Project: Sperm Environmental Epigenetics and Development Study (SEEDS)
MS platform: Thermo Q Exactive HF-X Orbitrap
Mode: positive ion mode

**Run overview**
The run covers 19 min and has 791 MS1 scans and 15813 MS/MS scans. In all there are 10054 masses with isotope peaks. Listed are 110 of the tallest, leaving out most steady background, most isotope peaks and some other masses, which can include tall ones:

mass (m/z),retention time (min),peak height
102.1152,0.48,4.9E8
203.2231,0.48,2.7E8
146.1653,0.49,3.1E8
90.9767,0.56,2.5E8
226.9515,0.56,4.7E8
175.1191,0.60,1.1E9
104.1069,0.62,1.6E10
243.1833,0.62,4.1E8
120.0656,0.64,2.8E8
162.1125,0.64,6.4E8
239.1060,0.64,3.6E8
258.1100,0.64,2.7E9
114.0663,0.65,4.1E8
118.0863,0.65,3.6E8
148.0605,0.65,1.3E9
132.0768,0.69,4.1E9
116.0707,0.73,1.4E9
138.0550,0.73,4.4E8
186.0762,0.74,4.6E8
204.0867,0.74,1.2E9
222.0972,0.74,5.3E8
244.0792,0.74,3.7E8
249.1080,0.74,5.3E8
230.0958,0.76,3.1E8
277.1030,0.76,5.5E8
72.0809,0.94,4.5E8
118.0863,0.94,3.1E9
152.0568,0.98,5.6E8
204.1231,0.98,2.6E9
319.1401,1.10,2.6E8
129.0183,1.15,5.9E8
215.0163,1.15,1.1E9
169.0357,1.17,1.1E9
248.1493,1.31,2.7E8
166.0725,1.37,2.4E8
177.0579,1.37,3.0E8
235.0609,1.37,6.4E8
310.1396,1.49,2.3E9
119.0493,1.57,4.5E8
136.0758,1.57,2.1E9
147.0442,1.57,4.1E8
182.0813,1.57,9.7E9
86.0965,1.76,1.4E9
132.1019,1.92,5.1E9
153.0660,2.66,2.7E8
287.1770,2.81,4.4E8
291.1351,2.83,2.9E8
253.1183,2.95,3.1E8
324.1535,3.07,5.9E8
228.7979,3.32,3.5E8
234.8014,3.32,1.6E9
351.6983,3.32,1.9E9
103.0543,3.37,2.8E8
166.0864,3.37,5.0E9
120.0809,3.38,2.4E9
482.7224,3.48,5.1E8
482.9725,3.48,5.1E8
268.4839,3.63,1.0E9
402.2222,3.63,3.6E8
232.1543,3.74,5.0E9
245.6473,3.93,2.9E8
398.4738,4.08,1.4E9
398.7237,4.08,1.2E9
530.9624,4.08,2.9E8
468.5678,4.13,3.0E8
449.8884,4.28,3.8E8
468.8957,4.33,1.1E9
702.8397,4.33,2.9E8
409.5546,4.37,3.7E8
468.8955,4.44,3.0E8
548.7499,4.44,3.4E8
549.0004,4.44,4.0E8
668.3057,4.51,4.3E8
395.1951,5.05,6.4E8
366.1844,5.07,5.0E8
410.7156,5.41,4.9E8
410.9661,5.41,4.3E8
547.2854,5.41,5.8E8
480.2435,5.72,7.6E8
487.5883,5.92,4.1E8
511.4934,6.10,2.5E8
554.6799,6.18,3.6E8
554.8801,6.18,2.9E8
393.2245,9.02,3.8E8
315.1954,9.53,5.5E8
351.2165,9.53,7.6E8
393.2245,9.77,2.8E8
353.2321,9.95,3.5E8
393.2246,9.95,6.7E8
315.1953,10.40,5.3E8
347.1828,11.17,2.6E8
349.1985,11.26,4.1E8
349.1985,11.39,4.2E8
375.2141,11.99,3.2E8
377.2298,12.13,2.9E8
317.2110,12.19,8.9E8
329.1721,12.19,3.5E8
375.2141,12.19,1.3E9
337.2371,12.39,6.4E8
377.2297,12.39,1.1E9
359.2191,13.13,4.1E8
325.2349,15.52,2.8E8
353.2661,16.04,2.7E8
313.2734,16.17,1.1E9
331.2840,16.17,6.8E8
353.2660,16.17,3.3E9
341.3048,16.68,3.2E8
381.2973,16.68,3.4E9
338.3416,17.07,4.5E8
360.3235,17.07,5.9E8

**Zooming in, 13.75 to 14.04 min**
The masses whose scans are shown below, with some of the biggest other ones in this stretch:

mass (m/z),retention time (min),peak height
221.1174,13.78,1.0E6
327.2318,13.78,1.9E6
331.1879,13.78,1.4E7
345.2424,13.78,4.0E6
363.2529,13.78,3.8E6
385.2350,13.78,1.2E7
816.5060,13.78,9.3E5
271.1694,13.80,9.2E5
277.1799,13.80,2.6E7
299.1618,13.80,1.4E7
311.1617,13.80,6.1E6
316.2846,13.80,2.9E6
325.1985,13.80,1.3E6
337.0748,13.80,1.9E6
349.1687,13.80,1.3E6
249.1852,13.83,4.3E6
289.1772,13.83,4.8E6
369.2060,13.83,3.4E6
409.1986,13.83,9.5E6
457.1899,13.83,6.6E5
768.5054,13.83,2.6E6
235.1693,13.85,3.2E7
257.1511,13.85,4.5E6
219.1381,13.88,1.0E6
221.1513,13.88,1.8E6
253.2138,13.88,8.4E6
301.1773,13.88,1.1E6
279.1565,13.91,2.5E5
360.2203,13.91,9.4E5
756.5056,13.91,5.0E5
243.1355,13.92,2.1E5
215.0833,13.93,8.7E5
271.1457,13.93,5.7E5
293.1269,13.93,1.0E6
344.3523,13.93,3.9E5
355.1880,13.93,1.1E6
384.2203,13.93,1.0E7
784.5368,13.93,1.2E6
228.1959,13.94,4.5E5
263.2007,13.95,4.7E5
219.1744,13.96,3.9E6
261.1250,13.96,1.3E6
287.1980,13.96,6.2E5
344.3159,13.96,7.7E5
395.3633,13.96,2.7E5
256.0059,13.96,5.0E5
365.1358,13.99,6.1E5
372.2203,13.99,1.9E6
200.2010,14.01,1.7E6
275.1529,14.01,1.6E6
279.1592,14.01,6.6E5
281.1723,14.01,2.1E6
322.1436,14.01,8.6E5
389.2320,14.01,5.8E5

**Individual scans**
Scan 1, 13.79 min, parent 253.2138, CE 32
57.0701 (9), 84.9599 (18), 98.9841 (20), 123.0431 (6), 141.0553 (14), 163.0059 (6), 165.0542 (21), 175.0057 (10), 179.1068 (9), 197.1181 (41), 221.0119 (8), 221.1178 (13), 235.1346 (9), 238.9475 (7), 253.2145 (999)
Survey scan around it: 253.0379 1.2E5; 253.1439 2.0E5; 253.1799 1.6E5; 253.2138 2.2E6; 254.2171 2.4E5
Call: Small ions: 57.0701 C4H9+.

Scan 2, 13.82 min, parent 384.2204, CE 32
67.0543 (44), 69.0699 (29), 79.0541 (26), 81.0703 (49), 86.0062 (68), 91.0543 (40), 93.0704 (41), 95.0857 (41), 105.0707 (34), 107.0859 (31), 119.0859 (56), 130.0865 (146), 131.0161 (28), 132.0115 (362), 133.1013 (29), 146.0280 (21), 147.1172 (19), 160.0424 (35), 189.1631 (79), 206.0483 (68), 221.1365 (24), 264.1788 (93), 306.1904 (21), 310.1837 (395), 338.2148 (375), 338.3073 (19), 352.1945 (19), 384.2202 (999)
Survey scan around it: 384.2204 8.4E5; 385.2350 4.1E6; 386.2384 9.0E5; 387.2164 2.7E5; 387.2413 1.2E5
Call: Likely formula C20H33NO4S ([M+H]+, ion C20H34NO4S+). (p = 0.96).
Peak formulas, by exact mass:
  67.0543 = C5H7+
  69.0699 = C5H9+
  79.0541 = C6H7+
  81.0703 = C6H9+
  86.0062 = C3H4NS+
  91.0543 = C7H7+
  93.0704 = C7H9+
  95.0857 = C7H11+
  105.0707 = C8H9+
  107.0859 = C8H11+
  119.0859 = C9H11+
  130.0865 = C6H12NO2+
  131.0161 = C5H7O2S+
  132.0115 = C4H6NO2S+
  133.1013 = C10H13+
  146.0280 = C5H8NO2S+
  147.1172 = C11H15+
  160.0424 = C6H10NO2S+
  189.1631 = C14H21+ (loss of C6H13NO4S)
  206.0483 = C7H12NO4S+ (loss of C13H22)
  264.1788 = C16H26NS+ (loss of C4H8O4)
  310.1837 = C17H28NO2S+ (loss of C3H6O2)
  338.2148 = C19H32NO2S+ (loss of CH2O2)
  352.1945 = C19H30NO3S+ (loss of CH4O)
  384.2202 = precursor

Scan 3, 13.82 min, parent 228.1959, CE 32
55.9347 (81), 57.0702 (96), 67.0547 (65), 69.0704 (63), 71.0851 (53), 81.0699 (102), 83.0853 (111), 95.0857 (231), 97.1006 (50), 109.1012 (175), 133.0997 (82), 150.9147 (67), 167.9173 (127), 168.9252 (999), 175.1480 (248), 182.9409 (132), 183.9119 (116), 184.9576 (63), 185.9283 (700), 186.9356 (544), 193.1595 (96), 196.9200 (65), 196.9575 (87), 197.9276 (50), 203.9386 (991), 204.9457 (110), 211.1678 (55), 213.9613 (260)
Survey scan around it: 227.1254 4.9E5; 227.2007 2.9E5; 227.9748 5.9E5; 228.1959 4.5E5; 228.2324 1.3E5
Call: Best ion formula, uncertain: C13H26NO2+. This spectrum alone may not be enough to confirm it. Much of the strong signal is not assigned to this ion. The spectrum may be mixed.

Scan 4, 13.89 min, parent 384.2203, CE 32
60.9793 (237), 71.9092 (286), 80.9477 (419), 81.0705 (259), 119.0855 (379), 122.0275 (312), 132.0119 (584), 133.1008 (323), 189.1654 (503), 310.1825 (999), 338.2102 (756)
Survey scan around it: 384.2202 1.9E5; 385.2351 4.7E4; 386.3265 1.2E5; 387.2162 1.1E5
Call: Small ions: 133.1008 C10H13+, 119.0855 C9H11+, 81.0705 C6H9+.

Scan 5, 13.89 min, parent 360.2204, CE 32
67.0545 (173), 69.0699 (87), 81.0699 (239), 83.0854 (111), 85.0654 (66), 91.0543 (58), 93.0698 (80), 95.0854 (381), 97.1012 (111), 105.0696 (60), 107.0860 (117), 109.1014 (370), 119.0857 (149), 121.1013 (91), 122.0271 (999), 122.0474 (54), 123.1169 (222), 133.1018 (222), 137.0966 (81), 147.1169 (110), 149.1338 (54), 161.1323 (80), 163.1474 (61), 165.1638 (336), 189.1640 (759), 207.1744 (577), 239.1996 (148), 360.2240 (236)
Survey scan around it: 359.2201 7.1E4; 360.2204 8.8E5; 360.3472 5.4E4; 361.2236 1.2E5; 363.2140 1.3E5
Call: Likely formula C18H33NO4S ([M+H]+, ion C18H34NO4S+). (p = 0.97). Likely class: Carboxylic acids and derivatives.
Peak formulas, by exact mass:
  67.0545 = C5H7+
  69.0699 = C5H9+
  81.0699 = C6H9+
  83.0854 = C6H11+
  85.0654 = C5H9O+
  91.0543 = C7H7+
  93.0698 = C7H9+
  95.0854 = C7H11+
  97.1012 = C7H13+
  105.0696 = C8H9+
  107.0860 = C8H11+
  109.1014 = C8H13+
  119.0857 = C9H11+
  121.1013 = C9H13+
  122.0271 = C3H8NO2S+
  123.1169 = C9H15+
  133.1018 = C10H13+
  137.0966 = C9H13O+
  147.1169 = C11H15+
  161.1323 = C12H17+
  163.1474 = C12H19+ (loss of C6H15NO4S)
  165.1638 = C12H21+ (loss of C6H13NO4S)
  189.1640 = C14H21+
  207.1744 = C14H23O+ (loss of C4H11NO3S)
  360.2240 = precursor

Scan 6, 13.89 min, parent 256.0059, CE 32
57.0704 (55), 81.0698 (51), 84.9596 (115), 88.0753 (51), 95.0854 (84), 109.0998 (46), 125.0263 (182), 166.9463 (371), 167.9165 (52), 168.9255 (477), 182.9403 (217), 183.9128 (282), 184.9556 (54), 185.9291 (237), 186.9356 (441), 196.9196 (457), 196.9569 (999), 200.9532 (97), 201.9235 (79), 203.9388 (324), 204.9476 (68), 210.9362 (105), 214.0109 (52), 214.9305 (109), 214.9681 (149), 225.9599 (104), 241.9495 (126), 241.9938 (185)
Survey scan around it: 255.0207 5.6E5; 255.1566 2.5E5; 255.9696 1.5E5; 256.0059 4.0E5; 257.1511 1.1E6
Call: Reads as inorganic or metal-containing ion. (p = 0.80)

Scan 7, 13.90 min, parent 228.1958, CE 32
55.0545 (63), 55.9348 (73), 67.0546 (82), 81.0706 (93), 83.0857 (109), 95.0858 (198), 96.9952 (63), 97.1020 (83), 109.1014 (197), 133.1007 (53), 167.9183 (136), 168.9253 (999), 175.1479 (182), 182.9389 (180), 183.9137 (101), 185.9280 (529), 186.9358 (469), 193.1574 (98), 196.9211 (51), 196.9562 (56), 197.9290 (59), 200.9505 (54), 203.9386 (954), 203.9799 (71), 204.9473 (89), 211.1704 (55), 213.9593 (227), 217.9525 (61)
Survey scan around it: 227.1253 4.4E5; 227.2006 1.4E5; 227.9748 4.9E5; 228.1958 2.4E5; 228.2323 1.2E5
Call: Best ion formula, uncertain: C13H26NO2+. This spectrum alone may not be enough to confirm it. Much of the strong signal is not assigned to this ion. The spectrum may be mixed.

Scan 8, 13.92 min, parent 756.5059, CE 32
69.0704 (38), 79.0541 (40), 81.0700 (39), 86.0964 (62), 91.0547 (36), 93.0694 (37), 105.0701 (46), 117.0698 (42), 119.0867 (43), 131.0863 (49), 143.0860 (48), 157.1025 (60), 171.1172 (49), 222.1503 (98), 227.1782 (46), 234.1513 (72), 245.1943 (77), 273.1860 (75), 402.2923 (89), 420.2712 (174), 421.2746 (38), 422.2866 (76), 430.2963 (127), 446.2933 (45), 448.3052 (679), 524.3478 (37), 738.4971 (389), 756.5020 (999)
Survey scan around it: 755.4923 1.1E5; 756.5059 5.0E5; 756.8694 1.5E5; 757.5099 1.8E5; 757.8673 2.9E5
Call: Losses from the precursor: H2O to 738.4971. Small ions: 171.1172 C13H15+, 143.0860 C11H11+, 117.0698 C9H9+, 105.0701 C8H9+, 93.0694 C7H9+, 91.0547 C7H7+, 86.0964 C5H12N+, 81.0700 C6H9+, 79.0541 C6H7+, 69.0704 C5H9+.

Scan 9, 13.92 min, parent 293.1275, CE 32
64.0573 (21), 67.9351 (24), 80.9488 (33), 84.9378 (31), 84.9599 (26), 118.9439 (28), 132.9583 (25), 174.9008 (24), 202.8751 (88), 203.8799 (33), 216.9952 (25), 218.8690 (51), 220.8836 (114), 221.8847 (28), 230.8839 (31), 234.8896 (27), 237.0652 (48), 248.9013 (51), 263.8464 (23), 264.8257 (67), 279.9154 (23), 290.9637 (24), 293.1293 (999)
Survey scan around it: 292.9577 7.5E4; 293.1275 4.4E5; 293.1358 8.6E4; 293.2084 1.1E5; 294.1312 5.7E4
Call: Best ion formula, uncertain: C14H23NaO3P+. Another ion of the same compound would help confirm this.

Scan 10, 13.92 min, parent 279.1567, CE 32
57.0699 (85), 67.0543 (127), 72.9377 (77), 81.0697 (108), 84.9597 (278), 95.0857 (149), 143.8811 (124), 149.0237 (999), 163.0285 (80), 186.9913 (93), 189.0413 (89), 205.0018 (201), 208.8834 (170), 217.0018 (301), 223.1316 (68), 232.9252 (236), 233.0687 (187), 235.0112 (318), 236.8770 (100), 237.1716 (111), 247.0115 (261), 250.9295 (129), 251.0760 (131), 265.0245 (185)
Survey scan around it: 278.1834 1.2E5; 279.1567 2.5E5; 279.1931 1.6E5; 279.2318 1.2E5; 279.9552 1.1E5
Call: Best ion formula, uncertain: C14H24NaO4+. This spectrum alone may not be enough to confirm it. The spectrum may be mixed.

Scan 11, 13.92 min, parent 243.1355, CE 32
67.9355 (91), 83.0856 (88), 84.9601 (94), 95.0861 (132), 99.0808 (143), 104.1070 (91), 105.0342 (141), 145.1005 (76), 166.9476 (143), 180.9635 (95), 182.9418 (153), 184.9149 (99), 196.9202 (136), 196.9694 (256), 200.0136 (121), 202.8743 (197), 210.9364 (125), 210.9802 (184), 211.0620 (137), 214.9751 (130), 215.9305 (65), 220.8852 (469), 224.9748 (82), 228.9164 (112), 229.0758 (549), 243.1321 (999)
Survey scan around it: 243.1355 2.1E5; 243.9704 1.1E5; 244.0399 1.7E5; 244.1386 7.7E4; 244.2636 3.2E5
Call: Small ions: 104.1070 C5H14NO+, 99.0808 C6H11O+, 95.0861 C7H11+, 83.0856 C6H11+. Possible markers: 104.1070 (choline). The spectrum may be mixed.

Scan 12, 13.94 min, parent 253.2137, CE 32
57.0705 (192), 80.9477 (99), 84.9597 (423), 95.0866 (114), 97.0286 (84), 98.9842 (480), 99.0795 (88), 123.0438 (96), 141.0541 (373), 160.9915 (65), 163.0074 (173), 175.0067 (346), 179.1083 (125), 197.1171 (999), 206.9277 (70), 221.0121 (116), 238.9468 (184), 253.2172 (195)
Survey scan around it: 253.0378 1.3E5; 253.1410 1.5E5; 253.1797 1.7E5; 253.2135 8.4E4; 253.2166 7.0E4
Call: Small ions: 57.0705 C4H9+. The spectrum may be mixed.

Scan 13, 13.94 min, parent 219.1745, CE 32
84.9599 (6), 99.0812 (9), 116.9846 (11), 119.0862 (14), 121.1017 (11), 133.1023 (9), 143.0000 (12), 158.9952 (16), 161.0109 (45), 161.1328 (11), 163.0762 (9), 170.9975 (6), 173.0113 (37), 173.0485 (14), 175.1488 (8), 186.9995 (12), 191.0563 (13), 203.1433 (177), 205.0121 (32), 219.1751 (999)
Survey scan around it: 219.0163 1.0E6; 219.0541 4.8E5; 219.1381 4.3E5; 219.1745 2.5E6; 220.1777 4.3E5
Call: Likely formula C15H22O ([M+H]+, ion C15H23O+). (p = 0.85).
Peak formulas, by exact mass:
  99.0812 = C6H11O+ (loss of C9H12)
  119.0862 = C9H11+ (loss of C6H12O)
  121.1017 = C9H13+ (loss of C6H10O)
  133.1023 = C10H13+ (loss of C5H10O)
  161.1328 = C12H17+ (loss of C3H6O)
  175.1488 = C13H19+ (loss of C2H4O)
  203.1433 = C14H19O+ (loss of CH4)
  219.1751 = precursor

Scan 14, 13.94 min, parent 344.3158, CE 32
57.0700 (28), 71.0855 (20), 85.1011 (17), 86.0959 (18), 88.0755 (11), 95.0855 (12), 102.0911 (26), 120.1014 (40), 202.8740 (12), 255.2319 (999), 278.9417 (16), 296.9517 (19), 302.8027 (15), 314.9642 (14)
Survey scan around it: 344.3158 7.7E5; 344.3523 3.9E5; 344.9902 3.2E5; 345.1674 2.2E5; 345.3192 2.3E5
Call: The ion is C20H42NO3+. (p = 0.98).
Peak formulas, by exact mass:
  255.2319 = C16H31O2+ (loss of C4H11NO)

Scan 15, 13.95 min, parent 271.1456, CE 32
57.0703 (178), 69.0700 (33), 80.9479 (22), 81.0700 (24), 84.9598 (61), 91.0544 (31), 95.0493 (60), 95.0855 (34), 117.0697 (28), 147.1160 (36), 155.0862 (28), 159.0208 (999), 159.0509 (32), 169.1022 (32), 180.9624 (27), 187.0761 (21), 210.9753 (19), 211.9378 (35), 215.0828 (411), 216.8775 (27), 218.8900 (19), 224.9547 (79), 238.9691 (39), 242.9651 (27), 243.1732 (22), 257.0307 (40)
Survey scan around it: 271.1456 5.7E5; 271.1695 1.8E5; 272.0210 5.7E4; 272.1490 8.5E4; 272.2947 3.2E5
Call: Likely formula C14H23O3P ([M+H]+, ion C14H24O3P+). (p = 0.85). Likely class: Benzene and substituted derivatives.
Peak formulas, by exact mass:
  57.0703 = C4H9+
  159.0208 = C6H8O3P+ (loss of C8H16)
  215.0828 = C10H16O3P+ (loss of C4H8)
Chance of each structure for C14H23O3P [M+H]+:
  (2,4-ditert-butylphenyl) dihydrogen phosphite, CC(C)(C)c1ccc(OP(O)O)c(C(C)(C)C)c1 (0.36)
  other (0.64)

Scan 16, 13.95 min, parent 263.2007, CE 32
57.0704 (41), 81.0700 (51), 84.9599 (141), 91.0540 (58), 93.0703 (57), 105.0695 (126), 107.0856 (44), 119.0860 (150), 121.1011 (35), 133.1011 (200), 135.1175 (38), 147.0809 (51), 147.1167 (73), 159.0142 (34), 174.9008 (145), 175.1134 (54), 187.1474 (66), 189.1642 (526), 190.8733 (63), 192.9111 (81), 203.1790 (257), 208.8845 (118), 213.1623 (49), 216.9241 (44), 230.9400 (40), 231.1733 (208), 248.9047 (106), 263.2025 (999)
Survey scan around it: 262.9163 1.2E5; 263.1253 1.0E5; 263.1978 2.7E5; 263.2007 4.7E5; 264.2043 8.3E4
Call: Losses from the precursor: C2H4O2 to 203.1790. Small ions: 147.1167 C11H15+, 135.1175 C10H15+, 133.1011 C10H13+, 121.1011 C9H13+, 119.0860 C9H11+, 107.0856 C8H11+, 105.0695 C8H9+, 93.0703 C7H9+, 91.0540 C7H7+, 81.0700 C6H9+, 57.0704 C4H9+. The spectrum may be mixed.

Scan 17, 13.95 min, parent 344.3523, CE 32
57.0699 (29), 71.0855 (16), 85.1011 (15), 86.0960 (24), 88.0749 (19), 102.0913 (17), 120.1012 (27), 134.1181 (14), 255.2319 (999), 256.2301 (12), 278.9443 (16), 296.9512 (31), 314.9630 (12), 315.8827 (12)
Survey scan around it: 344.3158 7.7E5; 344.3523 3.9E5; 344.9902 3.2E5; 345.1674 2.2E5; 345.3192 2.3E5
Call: Candidate ion formulas, none certain: C21H46NO2+, score 0.21. The spectrum may be mixed.

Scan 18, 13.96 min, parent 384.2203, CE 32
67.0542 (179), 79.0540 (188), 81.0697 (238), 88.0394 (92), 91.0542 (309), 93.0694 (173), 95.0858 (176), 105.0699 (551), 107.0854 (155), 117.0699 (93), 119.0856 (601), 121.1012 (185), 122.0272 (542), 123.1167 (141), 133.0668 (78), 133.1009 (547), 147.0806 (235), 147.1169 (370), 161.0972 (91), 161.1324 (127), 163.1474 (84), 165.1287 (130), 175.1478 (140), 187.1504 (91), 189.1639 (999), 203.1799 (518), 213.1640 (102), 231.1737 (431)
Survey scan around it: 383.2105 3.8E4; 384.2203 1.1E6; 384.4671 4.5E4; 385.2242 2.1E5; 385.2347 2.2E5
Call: Likely formula C20H33NO4S ([M+H]+, ion C20H34NO4S+). (p = 0.72).
Peak formulas, by exact mass:
  67.0542 = C5H7+
  79.0540 = C6H7+
  81.0697 = C6H9+
  88.0394 = C3H6NO2+
  91.0542 = C7H7+
  93.0694 = C7H9+
  95.0858 = C7H11+
  105.0699 = C8H9+
  107.0854 = C8H11+
  117.0699 = C9H9+
  119.0856 = C9H11+
  121.1012 = C9H13+
  122.0272 = C3H8NO2S+
  123.1167 = C9H15+
  133.1009 = C10H13+
  147.0806 = C10H11O+
  147.1169 = C11H15+
  161.0972 = C11H13O+
  161.1324 = C12H17+
  163.1474 = C12H19+
  175.1478 = C13H19+
  189.1639 = C14H21+ (loss of C6H13NO4S)
  203.1799 = C15H23+ (loss of C5H11NO4S)
  213.1640 = C16H21+
  231.1737 = C16H23O+ (loss of C4H11NO3S)

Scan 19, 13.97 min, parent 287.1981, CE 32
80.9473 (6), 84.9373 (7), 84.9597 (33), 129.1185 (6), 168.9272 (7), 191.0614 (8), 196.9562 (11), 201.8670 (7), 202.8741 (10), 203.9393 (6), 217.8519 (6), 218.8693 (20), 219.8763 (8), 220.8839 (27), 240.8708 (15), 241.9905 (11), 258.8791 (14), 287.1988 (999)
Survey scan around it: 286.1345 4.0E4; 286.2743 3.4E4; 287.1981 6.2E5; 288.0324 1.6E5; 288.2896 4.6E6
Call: Reads as inorganic or metal-containing ion. (p = 0.80)

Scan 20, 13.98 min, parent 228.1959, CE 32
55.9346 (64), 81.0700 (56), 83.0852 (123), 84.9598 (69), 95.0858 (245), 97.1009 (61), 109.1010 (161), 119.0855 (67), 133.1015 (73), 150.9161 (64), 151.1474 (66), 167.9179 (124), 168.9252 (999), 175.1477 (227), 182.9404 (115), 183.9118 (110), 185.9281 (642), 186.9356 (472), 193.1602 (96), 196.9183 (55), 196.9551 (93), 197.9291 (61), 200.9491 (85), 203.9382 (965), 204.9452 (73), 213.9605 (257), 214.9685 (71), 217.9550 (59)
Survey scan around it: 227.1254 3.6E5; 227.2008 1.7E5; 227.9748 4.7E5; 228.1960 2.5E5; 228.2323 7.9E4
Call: Best ion formula, uncertain: C13H26NO2+. This spectrum alone may not be enough to confirm it. Much of the strong signal is not assigned to this ion. The spectrum may be mixed.

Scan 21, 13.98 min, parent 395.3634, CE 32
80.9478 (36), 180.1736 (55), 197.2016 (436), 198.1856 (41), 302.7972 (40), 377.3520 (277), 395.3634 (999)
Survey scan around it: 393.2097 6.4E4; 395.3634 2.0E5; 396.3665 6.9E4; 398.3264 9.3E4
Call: Best ion formula, uncertain: C24H47N2O2+. (p = 0.78).
Peak formulas, by exact mass:
  197.2016 = C12H25N2+ (loss of C12H22O2)
  198.1856 = C12H24NO+ (loss of C12H23NO)
  377.3520 = C24H45N2O+ (loss of H2O)
  395.3634 = precursor
Chance of each structure for C24H46N2O2 [M+H]+:
  1,14-diazacyclohexacosane-2,15-dione, O=C1CCCCCCCCCCCNC(=O)CCCCCCCCCCCN1 (0.35)
  other (0.65)

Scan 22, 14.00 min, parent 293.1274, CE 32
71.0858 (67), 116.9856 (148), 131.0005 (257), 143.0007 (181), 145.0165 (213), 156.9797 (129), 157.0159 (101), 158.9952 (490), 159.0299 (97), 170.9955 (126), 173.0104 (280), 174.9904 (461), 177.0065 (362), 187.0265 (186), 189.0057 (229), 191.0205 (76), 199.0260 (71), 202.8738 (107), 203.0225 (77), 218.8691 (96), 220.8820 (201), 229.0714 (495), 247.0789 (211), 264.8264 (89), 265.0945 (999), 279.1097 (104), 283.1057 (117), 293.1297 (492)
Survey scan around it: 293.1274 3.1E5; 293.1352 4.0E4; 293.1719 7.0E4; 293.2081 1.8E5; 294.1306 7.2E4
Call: Appears at about the same time as scan 15, and together they fit one molecule, C14H23O3P, as [M+H]+ there and [M+Na]+ here. So this ion is probably C14H23NaO3P+.

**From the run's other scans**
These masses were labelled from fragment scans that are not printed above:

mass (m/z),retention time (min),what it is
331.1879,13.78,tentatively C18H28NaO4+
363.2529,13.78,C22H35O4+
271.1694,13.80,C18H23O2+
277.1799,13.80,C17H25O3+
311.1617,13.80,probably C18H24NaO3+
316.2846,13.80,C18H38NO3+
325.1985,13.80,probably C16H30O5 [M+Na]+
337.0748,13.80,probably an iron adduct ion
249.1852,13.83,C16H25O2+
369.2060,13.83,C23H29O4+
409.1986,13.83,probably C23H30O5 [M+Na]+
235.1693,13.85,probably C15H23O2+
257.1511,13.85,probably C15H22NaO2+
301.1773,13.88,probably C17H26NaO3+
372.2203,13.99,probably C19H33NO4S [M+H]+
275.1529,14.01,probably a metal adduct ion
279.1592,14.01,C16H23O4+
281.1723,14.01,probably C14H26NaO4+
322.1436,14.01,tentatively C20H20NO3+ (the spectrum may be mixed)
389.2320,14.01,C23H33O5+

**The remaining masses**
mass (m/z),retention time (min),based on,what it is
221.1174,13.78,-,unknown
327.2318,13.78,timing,probably [M+H-2H2O]+ of the molecule that gives 363.2529 (C22H34O4)
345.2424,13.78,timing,probably [M+H-H2O]+ of the molecule that gives 363.2529 (C22H34O4)
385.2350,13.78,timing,probably [M+Na]+ of the molecule that gives 363.2529 (C22H34O4)
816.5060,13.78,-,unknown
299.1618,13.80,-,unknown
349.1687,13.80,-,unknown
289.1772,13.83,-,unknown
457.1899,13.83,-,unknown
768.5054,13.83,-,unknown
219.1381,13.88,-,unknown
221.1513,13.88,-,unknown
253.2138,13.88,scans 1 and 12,unknown
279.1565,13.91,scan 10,tentatively C14H24NaO4+ (the spectrum may be mixed)
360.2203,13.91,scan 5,probably C18H33NO4S [M+H]+
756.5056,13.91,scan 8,unknown
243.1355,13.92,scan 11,unknown
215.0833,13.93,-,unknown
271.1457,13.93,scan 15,probably C14H23O3P [M+H]+
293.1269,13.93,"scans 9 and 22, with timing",probably [M+Na]+ of the molecule that gives 271.1457 (C14H23O3P)
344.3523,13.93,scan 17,unknown
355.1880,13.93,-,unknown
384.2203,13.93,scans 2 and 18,probably C20H33NO4S [M+H]+
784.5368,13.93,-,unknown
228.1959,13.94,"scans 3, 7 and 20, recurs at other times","tentatively C13H26NO2+ (the spectrum may be mixed) (perhaps background, or a peak's tail)"
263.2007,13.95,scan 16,unknown
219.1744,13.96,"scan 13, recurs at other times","probably C15H22O [M+H]+ (perhaps background, or a peak's tail)"
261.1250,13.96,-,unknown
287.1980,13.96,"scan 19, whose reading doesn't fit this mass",unknown
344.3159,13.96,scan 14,C20H42NO3+
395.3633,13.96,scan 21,tentatively C24H47N2O2+
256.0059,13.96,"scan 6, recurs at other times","probably an inorganic or metal-containing ion (perhaps background, or a peak's tail)"
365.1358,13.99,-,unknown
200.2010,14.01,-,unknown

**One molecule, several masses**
- At 13.78 min, 4 masses probably come from one molecule, C22H34O4: 363.2529 [M+H]+, 385.2350 [M+Na]+, 345.2424 [M+H-H2O]+ and 327.2318 [M+H-2H2O]+.
- At 13.93 min, 2 masses probably come from one molecule, C14H23O3P: 271.1457 [M+H]+ and 293.1269 [M+Na]+.